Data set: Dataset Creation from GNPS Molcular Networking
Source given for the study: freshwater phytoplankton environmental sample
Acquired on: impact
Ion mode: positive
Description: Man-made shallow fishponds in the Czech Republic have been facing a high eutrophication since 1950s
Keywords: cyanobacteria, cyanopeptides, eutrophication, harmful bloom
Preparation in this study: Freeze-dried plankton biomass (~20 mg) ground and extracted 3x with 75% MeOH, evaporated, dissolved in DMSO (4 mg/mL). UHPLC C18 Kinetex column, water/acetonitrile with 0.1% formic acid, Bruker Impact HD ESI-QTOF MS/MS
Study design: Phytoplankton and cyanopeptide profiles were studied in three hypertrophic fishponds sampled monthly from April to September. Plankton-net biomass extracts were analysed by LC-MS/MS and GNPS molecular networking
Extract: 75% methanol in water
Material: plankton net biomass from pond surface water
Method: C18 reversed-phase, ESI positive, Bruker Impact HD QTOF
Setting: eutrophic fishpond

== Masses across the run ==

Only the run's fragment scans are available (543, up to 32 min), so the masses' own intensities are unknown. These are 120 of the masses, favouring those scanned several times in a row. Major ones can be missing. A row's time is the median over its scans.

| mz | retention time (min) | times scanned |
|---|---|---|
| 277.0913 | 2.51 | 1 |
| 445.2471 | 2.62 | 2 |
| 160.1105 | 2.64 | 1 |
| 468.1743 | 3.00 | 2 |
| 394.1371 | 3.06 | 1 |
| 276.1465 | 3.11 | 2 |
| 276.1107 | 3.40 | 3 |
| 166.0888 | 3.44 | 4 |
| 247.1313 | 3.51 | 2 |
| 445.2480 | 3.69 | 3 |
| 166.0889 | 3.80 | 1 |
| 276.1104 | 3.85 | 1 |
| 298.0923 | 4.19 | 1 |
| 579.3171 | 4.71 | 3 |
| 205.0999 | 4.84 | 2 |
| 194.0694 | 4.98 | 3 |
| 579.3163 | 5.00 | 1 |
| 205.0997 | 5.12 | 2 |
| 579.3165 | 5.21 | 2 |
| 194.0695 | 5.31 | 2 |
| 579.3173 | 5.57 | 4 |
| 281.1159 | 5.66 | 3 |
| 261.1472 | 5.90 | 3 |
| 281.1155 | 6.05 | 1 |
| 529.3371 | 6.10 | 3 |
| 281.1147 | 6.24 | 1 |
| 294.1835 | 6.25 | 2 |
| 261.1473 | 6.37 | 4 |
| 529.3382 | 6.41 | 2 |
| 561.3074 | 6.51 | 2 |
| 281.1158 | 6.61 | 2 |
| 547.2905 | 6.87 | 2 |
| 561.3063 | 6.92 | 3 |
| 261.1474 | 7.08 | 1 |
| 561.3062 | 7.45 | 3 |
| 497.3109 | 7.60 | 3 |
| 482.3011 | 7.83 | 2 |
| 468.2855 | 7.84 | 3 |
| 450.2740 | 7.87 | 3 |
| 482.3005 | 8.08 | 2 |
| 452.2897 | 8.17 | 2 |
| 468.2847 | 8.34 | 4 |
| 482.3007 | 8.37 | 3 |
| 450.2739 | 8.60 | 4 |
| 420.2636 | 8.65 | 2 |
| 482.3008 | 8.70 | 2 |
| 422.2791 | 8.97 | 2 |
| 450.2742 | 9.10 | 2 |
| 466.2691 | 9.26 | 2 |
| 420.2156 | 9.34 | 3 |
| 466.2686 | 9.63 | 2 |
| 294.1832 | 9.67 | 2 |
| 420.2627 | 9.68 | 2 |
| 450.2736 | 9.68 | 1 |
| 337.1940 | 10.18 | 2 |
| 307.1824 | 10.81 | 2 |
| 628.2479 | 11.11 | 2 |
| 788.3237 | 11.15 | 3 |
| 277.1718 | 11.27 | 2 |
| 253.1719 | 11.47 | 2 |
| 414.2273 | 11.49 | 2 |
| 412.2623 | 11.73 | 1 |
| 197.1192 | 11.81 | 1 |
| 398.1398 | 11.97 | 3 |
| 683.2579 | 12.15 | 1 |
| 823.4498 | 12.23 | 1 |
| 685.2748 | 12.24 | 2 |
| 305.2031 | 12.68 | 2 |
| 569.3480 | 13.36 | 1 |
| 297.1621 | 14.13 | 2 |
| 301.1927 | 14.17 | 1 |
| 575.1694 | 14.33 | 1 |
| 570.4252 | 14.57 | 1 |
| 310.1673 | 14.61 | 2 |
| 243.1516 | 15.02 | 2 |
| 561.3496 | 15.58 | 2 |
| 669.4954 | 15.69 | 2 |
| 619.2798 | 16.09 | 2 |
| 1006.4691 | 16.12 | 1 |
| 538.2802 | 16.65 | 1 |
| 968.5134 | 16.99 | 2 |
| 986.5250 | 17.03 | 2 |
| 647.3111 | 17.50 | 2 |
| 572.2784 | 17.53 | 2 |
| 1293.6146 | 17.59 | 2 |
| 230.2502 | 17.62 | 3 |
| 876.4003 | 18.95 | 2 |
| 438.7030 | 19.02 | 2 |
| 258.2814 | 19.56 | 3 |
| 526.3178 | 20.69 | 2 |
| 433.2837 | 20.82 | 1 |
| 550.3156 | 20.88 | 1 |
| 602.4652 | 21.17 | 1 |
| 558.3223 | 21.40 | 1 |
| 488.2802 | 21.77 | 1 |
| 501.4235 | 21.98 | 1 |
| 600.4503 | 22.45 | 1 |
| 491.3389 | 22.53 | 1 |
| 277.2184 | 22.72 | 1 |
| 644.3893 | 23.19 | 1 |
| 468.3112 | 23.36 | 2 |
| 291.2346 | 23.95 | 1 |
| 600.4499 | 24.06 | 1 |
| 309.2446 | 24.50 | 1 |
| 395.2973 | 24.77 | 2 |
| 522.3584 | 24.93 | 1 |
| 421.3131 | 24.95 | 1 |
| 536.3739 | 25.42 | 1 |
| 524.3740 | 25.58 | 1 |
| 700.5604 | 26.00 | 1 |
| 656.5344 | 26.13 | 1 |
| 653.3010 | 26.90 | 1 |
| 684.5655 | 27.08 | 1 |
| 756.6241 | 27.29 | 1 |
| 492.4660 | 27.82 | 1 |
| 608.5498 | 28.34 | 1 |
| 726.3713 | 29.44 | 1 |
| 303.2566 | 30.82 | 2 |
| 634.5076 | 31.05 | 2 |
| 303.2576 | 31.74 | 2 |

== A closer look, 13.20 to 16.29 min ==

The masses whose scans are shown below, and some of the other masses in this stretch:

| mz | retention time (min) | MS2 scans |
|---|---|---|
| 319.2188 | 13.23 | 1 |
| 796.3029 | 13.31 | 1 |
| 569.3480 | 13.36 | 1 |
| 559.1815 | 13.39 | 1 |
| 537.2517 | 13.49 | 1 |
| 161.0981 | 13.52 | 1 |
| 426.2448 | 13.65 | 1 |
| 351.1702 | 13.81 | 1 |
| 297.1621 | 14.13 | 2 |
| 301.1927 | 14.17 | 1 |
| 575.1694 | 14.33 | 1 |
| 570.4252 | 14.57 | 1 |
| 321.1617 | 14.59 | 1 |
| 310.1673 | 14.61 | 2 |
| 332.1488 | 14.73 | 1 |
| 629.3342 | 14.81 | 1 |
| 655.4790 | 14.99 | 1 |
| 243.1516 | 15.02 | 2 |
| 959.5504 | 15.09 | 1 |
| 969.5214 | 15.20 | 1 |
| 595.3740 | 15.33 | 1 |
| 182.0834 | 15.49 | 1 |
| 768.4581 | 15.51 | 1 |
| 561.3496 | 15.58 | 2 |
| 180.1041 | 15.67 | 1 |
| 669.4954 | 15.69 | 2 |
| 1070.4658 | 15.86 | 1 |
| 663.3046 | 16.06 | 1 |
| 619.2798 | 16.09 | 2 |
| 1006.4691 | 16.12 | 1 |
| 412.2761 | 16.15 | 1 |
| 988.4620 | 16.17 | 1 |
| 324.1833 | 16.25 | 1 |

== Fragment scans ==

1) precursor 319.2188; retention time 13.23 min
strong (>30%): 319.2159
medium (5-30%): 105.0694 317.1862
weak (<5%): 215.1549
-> Likely formula C22H26N2 ([M+H]+, ion C22H27N2+).
Peak formulas, by exact mass:
- 105.0694 = C8H9+
- 215.1549 = C14H19N2+ (loss of C8H8)
- 319.2159 = C22H27N2+ (precursor)

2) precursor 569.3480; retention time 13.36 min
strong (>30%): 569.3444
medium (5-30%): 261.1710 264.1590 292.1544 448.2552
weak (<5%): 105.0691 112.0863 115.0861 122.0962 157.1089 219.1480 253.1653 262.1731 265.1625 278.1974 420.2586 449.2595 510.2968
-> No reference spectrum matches. No formula scored well. Low-mass fragments fit 122.0962 C8H12N+, 115.0861 C5H11N2O+, 112.0863 C5H10N3+, 105.0691 C8H9+.

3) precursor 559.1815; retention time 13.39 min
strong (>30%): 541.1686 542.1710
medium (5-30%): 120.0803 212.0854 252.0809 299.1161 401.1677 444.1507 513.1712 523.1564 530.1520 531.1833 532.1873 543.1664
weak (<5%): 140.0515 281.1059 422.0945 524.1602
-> Ion C23H22F3N10O4+; neutral C23H21F3N10O4, RDBE 17; structure open.
Peak formulas, by exact mass:
- 120.0803 = C8H10N+
- 513.1712 = C22H20F3N10O2+ (loss of CH2O2)
- 523.1564 = C23H18F3N10O2+ (loss of 2 H2O)
- 530.1520 = C22H19F3N9O4+ (loss of CH3N)
- 531.1833 = C22H22F3N10O3+ (loss of CO)
- 541.1686 = C23H20F3N10O3+ (loss of H2O)

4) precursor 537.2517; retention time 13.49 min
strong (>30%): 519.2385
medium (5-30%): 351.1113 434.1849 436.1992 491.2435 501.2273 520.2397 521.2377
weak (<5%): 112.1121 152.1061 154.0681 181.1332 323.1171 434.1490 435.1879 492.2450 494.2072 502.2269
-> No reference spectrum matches. Candidate ion formulas, none certain: C30H32F3N4O2+, score 0.25. Neutral losses: H2O to 519.2385.

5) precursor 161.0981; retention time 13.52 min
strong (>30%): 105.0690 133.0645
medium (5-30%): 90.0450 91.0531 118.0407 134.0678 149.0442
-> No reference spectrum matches. Candidate ion formulas, none certain: C11H13O+, score 0.60. Under C11H13O+: fragments: 133.0645 C9H9O+, 105.0690 C8H9+, 91.0531 C7H7+.

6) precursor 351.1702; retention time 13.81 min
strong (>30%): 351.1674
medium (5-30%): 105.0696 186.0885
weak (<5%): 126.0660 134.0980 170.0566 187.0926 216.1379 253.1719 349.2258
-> Ion formula probably C19H24N2NaO3+.
Structure candidates for C19H24N2O3 [M+Na]+, most likely first:
- COc1ccc(NCCC(=O)NCc2ccc(C)cc2)c(OC)c1: 0.07
- COc1ccc(NCCC(=O)NCc2ccc(C)cc2)cc1OC: 0.04
- COc1ccc(OC)c(NCCC(=O)NCc2ccc(C)cc2)c1: 0.04
- other: 0.85
Peak formulas, by exact mass:
- 105.0696 = C8H9+
- 170.0566 = C9H9NNaO+ (loss of C10H15NO2)
- 186.0885 = C10H13NNaO+ (loss of C9H11NO2)
- 216.1379 = C14H18NO+ (loss of C5H6NNaO2)
- 351.1674 = C19H24N2NaO3+ (precursor)

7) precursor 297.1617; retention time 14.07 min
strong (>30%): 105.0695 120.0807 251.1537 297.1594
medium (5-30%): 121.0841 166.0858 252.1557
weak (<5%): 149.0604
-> Likely formula C18H20N2O2 ([M+H]+, ion C18H21N2O2+). Likely class: Carboxylic acids and derivatives.
Peak formulas, by exact mass:
- 105.0695 = C8H9+ (loss of C10H12N2O2)
- 120.0807 = C8H10N+ (loss of C10H11NO2)
- 149.0604 = C9H9O2+ (loss of C9H12N2)
- 166.0858 = C9H12NO2+ (loss of C9H9N)
- 251.1537 = C17H19N2+ (loss of CH2O2)
- 297.1594 = C18H21N2O2+ (precursor)

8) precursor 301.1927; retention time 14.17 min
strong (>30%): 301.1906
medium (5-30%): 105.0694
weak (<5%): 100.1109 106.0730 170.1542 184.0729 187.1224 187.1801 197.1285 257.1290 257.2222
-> Likely formula C18H24N2O2 ([M+H]+, ion C18H25N2O2+).
Peak formulas, by exact mass:
- 105.0694 = C8H9+ (loss of C10H16N2O2)
- 170.1542 = C10H20NO+ (loss of C8H5NO)
- 187.1224 = C12H15N2+ (loss of C6H10O2)
- 197.1285 = C10H17N2O2+ (loss of C8H8)
- 257.1290 = C15H17N2O2+ (loss of C3H8)
- 301.1906 = C18H25N2O2+ (precursor)

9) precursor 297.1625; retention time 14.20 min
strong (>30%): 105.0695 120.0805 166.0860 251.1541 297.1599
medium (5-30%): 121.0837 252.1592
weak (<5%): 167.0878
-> Likely formula C18H20N2O2 ([M+H]+, ion C18H21N2O2+). Likely class: Carboxylic acids and derivatives.
Peak formulas, by exact mass:
- 105.0695 = C8H9+ (loss of C10H12N2O2)
- 120.0805 = C8H10N+ (loss of C10H11NO2)
- 166.0860 = C9H12NO2+ (loss of C9H9N)
- 251.1541 = C17H19N2+ (loss of CH2O2)
- 297.1599 = C18H21N2O2+ (precursor)

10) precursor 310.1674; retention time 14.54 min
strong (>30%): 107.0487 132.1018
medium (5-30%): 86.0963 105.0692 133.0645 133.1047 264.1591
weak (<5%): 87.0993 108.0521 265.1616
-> Ion formula C16H24NO5+; adduct and structure open. Likely class: Carboxylic acids and derivatives.
Peak formulas, by exact mass:
- 86.0963 = C5H12N+
- 105.0692 = C8H9+
- 107.0487 = C7H7O+
- 132.1018 = C6H14NO2+ (loss of C10H10O3)
- 133.0645 = C9H9O+ (loss of C7H15NO4)
- 264.1591 = C15H22NO3+ (loss of CH2O2)

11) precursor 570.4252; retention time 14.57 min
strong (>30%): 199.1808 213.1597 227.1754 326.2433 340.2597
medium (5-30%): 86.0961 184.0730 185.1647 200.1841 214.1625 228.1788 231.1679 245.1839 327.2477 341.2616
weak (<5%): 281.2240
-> Likely formula C29H55N5O6 ([M+H]+, ion C29H56N5O6+). Likely class: Carboxylic acids and derivatives.
Peak formulas, by exact mass:
- 86.0961 = C5H12N+
- 185.1647 = C10H21N2O+
- 199.1808 = C11H23N2O+
- 213.1597 = C11H21N2O2+
- 227.1754 = C12H23N2O2+
- 281.2240 = C16H29N2O2+
- 326.2433 = C17H32N3O3+
- 340.2597 = C18H34N3O3+

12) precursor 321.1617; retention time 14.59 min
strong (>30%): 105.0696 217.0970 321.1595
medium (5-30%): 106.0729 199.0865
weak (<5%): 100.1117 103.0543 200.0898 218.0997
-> Likely formula C20H20N2O2 ([M+H]+, ion C20H21N2O2+).
Peak formulas, by exact mass:
- 103.0543 = C8H7+
- 105.0696 = C8H9+
- 199.0865 = C12H11N2O+ (loss of C8H10O)
- 217.0970 = C12H13N2O2+ (loss of C8H8)
- 321.1595 = C20H21N2O2+ (precursor)

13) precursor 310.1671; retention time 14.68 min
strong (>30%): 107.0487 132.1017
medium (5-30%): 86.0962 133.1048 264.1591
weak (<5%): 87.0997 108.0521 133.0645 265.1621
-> Ion formula C16H24NO5+; adduct and structure open. Likely class: Carboxylic acids and derivatives.
Peak formulas, by exact mass:
- 86.0962 = C5H12N+
- 107.0487 = C7H7O+
- 132.1017 = C6H14NO2+ (loss of C10H10O3)
- 133.0645 = C9H9O+ (loss of C7H15NO4)
- 264.1591 = C15H22NO3+ (loss of CH2O2)

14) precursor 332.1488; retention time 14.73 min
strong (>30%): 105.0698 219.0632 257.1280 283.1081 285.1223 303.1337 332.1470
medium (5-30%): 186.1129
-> Ion formula C16H23NNaO5+; adduct and structure open. This ion alone may not settle the call.

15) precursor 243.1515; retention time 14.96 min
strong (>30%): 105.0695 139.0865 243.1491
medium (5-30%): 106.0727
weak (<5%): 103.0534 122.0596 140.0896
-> Ion formula C15H19N2O+; adduct and structure open.
Peak formulas, by exact mass:
- 103.0534 = C8H7+ (loss of C7H12N2O)
- 105.0695 = C8H9+ (loss of C7H10N2O)
- 139.0865 = C7H11N2O+ (loss of C8H8)
- 243.1491 = C15H19N2O+ (precursor)

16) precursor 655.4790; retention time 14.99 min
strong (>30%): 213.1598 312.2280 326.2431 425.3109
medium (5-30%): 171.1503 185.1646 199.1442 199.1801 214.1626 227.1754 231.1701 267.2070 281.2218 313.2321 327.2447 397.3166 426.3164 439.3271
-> [M+H]+ of C33H62N6O7; a weak lead is CC(C)CC(N)C(=O)NC(CC(C)C)C(=O)NC(CC(C)C)C(=O)NC(C(=O)NC(C(=O)NC(C(=O)O)C(C)C)C(C)C)C(C)C or something close to it.
Peak formulas, by exact mass:
- 185.1646 = C10H21N2O+
- 199.1442 = C10H19N2O2+
- 199.1801 = C11H23N2O+
- 213.1598 = C11H21N2O2+
- 227.1754 = C12H23N2O2+
- 231.1701 = C11H23N2O3+
- 267.2070 = C15H27N2O2+
- 281.2218 = C16H29N2O2+
- 312.2280 = C16H30N3O3+
- 326.2431 = C17H32N3O3+
- 397.3166 = C21H41N4O3+
- 425.3109 = C22H41N4O4+
- 439.3271 = C23H43N4O4+

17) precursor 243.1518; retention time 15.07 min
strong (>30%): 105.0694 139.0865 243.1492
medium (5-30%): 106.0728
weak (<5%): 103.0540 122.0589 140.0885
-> Ion formula C15H19N2O+; adduct and structure open.
Peak formulas, by exact mass:
- 103.0540 = C8H7+ (loss of C7H12N2O)
- 105.0694 = C8H9+ (loss of C7H10N2O)
- 139.0865 = C7H11N2O+ (loss of C8H8)
- 243.1492 = C15H19N2O+ (precursor)

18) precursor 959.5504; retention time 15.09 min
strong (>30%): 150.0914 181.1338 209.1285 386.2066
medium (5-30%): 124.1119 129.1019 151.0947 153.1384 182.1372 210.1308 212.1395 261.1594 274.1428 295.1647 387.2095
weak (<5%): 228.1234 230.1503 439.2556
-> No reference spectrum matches. No formula scored well. Low-mass fragments fit 153.1384 C9H17N2+, 124.1119 C8H14N+.

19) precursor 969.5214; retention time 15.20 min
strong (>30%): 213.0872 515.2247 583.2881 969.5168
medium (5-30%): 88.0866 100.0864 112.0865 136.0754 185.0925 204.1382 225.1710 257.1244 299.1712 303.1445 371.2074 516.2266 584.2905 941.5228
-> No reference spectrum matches. No formula scored well. Neutral losses: CO to 941.5228. Low-mass fragments fit 112.0865 C5H10N3+, 100.0864 C4H10N3+, 88.0866 C3H10N3+.

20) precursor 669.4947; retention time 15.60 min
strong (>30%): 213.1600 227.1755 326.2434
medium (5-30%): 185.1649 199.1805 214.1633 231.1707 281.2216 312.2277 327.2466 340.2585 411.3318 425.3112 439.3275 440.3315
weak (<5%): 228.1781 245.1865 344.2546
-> Likely formula C34H64N6O7 ([M+H]+, ion C34H65N6O7+).
Peak formulas, by exact mass:
- 185.1649 = C10H21N2O+
- 199.1805 = C11H23N2O+
- 213.1600 = C11H21N2O2+
- 227.1755 = C12H23N2O2+
- 231.1707 = C11H23N2O3+
- 281.2216 = C16H29N2O2+
- 312.2277 = C16H30N3O3+
- 326.2434 = C17H32N3O3+
- 340.2585 = C18H34N3O3+
- 411.3318 = C22H43N4O3+
- 425.3112 = C22H41N4O4+
- 439.3275 = C23H43N4O4+

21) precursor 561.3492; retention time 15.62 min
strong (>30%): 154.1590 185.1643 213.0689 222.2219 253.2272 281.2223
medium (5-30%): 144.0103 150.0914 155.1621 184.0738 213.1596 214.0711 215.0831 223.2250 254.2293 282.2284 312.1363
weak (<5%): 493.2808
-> [M+H]+ of C30H48N4O4S; a weak lead is Aeruginosamide, CCC(C)C(C(=O)NC(C(=O)N1CCCC1c1nc(C(=O)OC)cs1)C(C)C)N(CC=C(C)C)CC=C(C)C or something close to it. Likely class: Carboxylic acids and derivatives.
Peak formulas, by exact mass:
- 150.0914 = C9H12NO+
- 154.1590 = C10H20N+
- 185.1643 = C10H21N2O+
- 213.1596 = C11H21N2O2+
- 222.2219 = C15H28N+
- 253.2272 = C15H29N2O+
- 281.2223 = C16H29N2O2+
- 312.1363 = C14H22N3O3S+
- 493.2808 = C25H41N4O4S+ (loss of C5H8)

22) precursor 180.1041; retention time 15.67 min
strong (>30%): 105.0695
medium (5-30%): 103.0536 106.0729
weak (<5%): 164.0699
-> Ion formula C10H14NO2+; adduct and structure open.
Peak formulas, by exact mass:
- 103.0536 = C8H7+ (loss of C2H7NO2)
- 105.0695 = C8H9+ (loss of C2H5NO2)

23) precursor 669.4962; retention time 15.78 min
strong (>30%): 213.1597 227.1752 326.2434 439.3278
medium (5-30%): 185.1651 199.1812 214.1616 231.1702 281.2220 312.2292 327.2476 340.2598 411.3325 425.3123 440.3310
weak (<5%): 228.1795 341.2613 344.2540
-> Likely formula C34H64N6O7 ([M+H]+, ion C34H65N6O7+).
Peak formulas, by exact mass:
- 185.1651 = C10H21N2O+
- 199.1812 = C11H23N2O+
- 213.1597 = C11H21N2O2+
- 227.1752 = C12H23N2O2+
- 231.1702 = C11H23N2O3+
- 281.2220 = C16H29N2O2+
- 326.2434 = C17H32N3O3+
- 340.2598 = C18H34N3O3+
- 344.2540 = C17H34N3O4+
- 411.3325 = C22H43N4O3+
- 425.3123 = C22H41N4O4+
- 439.3278 = C23H43N4O4+

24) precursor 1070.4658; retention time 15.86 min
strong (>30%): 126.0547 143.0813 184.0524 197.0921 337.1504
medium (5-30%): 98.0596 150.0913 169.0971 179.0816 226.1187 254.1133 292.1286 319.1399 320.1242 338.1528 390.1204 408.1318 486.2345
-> [M+H]+ of C50H68ClN9O15; a weak lead is Anabaenopeptilide 202B, CCC(C)C1NC(=O)C(Cc2ccc(O)c(Cl)c2)N(C)C(=O)C(C(C)O)N2C(=O)C(CCC2O)NC(=O)C(CCc2ccc(O)cc2)NC(=O)C(NC(=O)C(CCC(N)=O)NC(=O)C2CCCN2C=O)C(C)OC1=O or something close to it.
Peak formulas, by exact mass:
- 98.0596 = C5H8NO+
- 143.0813 = C6H11N2O2+
- 150.0913 = C9H12NO+
- 184.0524 = C9H11ClNO+

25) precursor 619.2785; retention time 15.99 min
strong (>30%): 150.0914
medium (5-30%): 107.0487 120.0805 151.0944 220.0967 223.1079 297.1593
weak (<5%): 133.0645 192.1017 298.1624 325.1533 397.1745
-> Likely formula C33H38N4O8 ([M+H]+, ion C33H39N4O8+). Likely class: Polypeptides.
Peak formulas, by exact mass:
- 107.0487 = C7H7O+
- 120.0805 = C8H10N+
- 133.0645 = C9H9O+
- 150.0914 = C9H12NO+
- 220.0967 = C12H14NO3+
- 223.1079 = C11H15N2O3+
- 297.1593 = C18H21N2O2+
- 325.1533 = C19H21N2O3+

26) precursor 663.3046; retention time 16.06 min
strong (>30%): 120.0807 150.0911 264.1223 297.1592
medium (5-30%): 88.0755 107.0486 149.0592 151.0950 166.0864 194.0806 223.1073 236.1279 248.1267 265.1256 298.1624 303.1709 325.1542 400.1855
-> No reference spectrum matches. No formula scored well. Low-mass fragments fit 120.0807 C8H10N+, 88.0755 C4H10NO+. Often a marker: 120.0807 (phenylalanine immonium); isomers are possible.

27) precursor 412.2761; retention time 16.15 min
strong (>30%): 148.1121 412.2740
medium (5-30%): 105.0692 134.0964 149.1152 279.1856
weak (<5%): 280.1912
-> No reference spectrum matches. No formula scored well. Low-mass fragments fit 148.1121 C10H14N+, 134.0964 C9H12N+, 105.0692 C8H9+.

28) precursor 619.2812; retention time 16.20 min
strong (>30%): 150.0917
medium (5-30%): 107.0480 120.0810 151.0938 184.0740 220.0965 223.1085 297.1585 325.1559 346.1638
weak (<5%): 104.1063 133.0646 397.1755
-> Likely formula C33H38N4O8 ([M+H]+, ion C33H39N4O8+). Likely class: Polypeptides.
Peak formulas, by exact mass:
- 107.0480 = C5H5N3+•
- 120.0810 = C8H10N+
- 133.0646 = C9H9O+
- 150.0917 = C9H12NO+
- 220.0965 = C12H14NO3+
- 223.1085 = C11H15N2O3+
- 297.1585 = C18H21N2O2+
- 325.1559 = C19H21N2O3+
- 346.1638 = C19H24NO5+
- 397.1755 = C22H25N2O5+

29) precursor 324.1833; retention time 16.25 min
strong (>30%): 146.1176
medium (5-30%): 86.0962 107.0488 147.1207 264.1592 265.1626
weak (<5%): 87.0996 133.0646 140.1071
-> Likely formula C17H25NO5 ([M+H]+, ion C17H26NO5+).
Structure candidates for C17H25NO5 [M+H]+, most likely first:
- COC(=O)C(CC(C)C)NC(=O)C(O)CCc1ccc(O)cc1 (in silico): 0.14
- other: 0.86
Peak formulas, by exact mass:
- 86.0962 = C5H12N+
- 107.0488 = C7H7O+
- 146.1176 = C7H16NO2+ (loss of C10H10O3)
- 264.1592 = C15H22NO3+ (loss of C2H4O2)

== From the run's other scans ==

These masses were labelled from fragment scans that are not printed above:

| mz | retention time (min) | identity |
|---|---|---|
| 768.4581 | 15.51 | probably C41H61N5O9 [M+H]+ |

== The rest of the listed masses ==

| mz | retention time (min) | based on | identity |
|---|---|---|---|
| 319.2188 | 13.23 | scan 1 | probably C22H26N2 [M+H]+ |
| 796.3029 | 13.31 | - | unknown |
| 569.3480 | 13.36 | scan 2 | unknown |
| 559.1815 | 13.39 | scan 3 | C23H22F3N10O4+ |
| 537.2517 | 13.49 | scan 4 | unknown |
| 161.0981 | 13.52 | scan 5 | unknown |
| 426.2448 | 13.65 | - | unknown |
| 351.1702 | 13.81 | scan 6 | tentatively C19H24N2NaO3+ |
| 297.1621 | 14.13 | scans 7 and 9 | probably C18H20N2O2 [M+H]+ |
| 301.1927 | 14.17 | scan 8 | probably C18H24N2O2 [M+H]+ |
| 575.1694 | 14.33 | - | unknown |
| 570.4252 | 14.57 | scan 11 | probably C29H55N5O6 [M+H]+ |
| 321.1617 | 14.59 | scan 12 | probably C20H20N2O2 [M+H]+ |
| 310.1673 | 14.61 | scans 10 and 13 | C16H24NO5+ |
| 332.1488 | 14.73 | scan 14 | probably C16H23NNaO5+ |
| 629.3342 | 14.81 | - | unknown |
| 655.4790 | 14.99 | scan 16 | tentatively CC(C)CC(N)C(=O)NC(CC(C)C)C(=O)NC(CC(C)C)C(=O)NC(C(=O)NC(C(=O)NC(C(=O)O)C(C)C)C(C)C)C(C)C or an isomer, C33H62N6O7 [M+H]+ |
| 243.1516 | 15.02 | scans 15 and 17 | C15H19N2O+ |
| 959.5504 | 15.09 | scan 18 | unknown |
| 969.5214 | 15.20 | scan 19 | unknown |
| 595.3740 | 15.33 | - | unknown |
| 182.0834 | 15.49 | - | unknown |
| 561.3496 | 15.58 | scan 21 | tentatively Aeruginosamide or an isomer, C30H48N4O4S [M+H]+ |
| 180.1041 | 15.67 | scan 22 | C10H14NO2+ |
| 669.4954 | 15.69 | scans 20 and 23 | probably C34H64N6O7 [M+H]+ |
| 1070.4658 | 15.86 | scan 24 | tentatively Anabaenopeptilide 202B or an isomer, C50H68ClN9O15 [M+H]+ |
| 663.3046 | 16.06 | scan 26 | unknown |
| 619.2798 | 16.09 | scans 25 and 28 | probably C33H38N4O8 [M+H]+ |
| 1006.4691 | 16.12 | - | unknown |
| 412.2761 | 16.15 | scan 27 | unknown |
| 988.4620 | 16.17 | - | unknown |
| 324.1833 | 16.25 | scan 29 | probably C17H25NO5 [M+H]+ |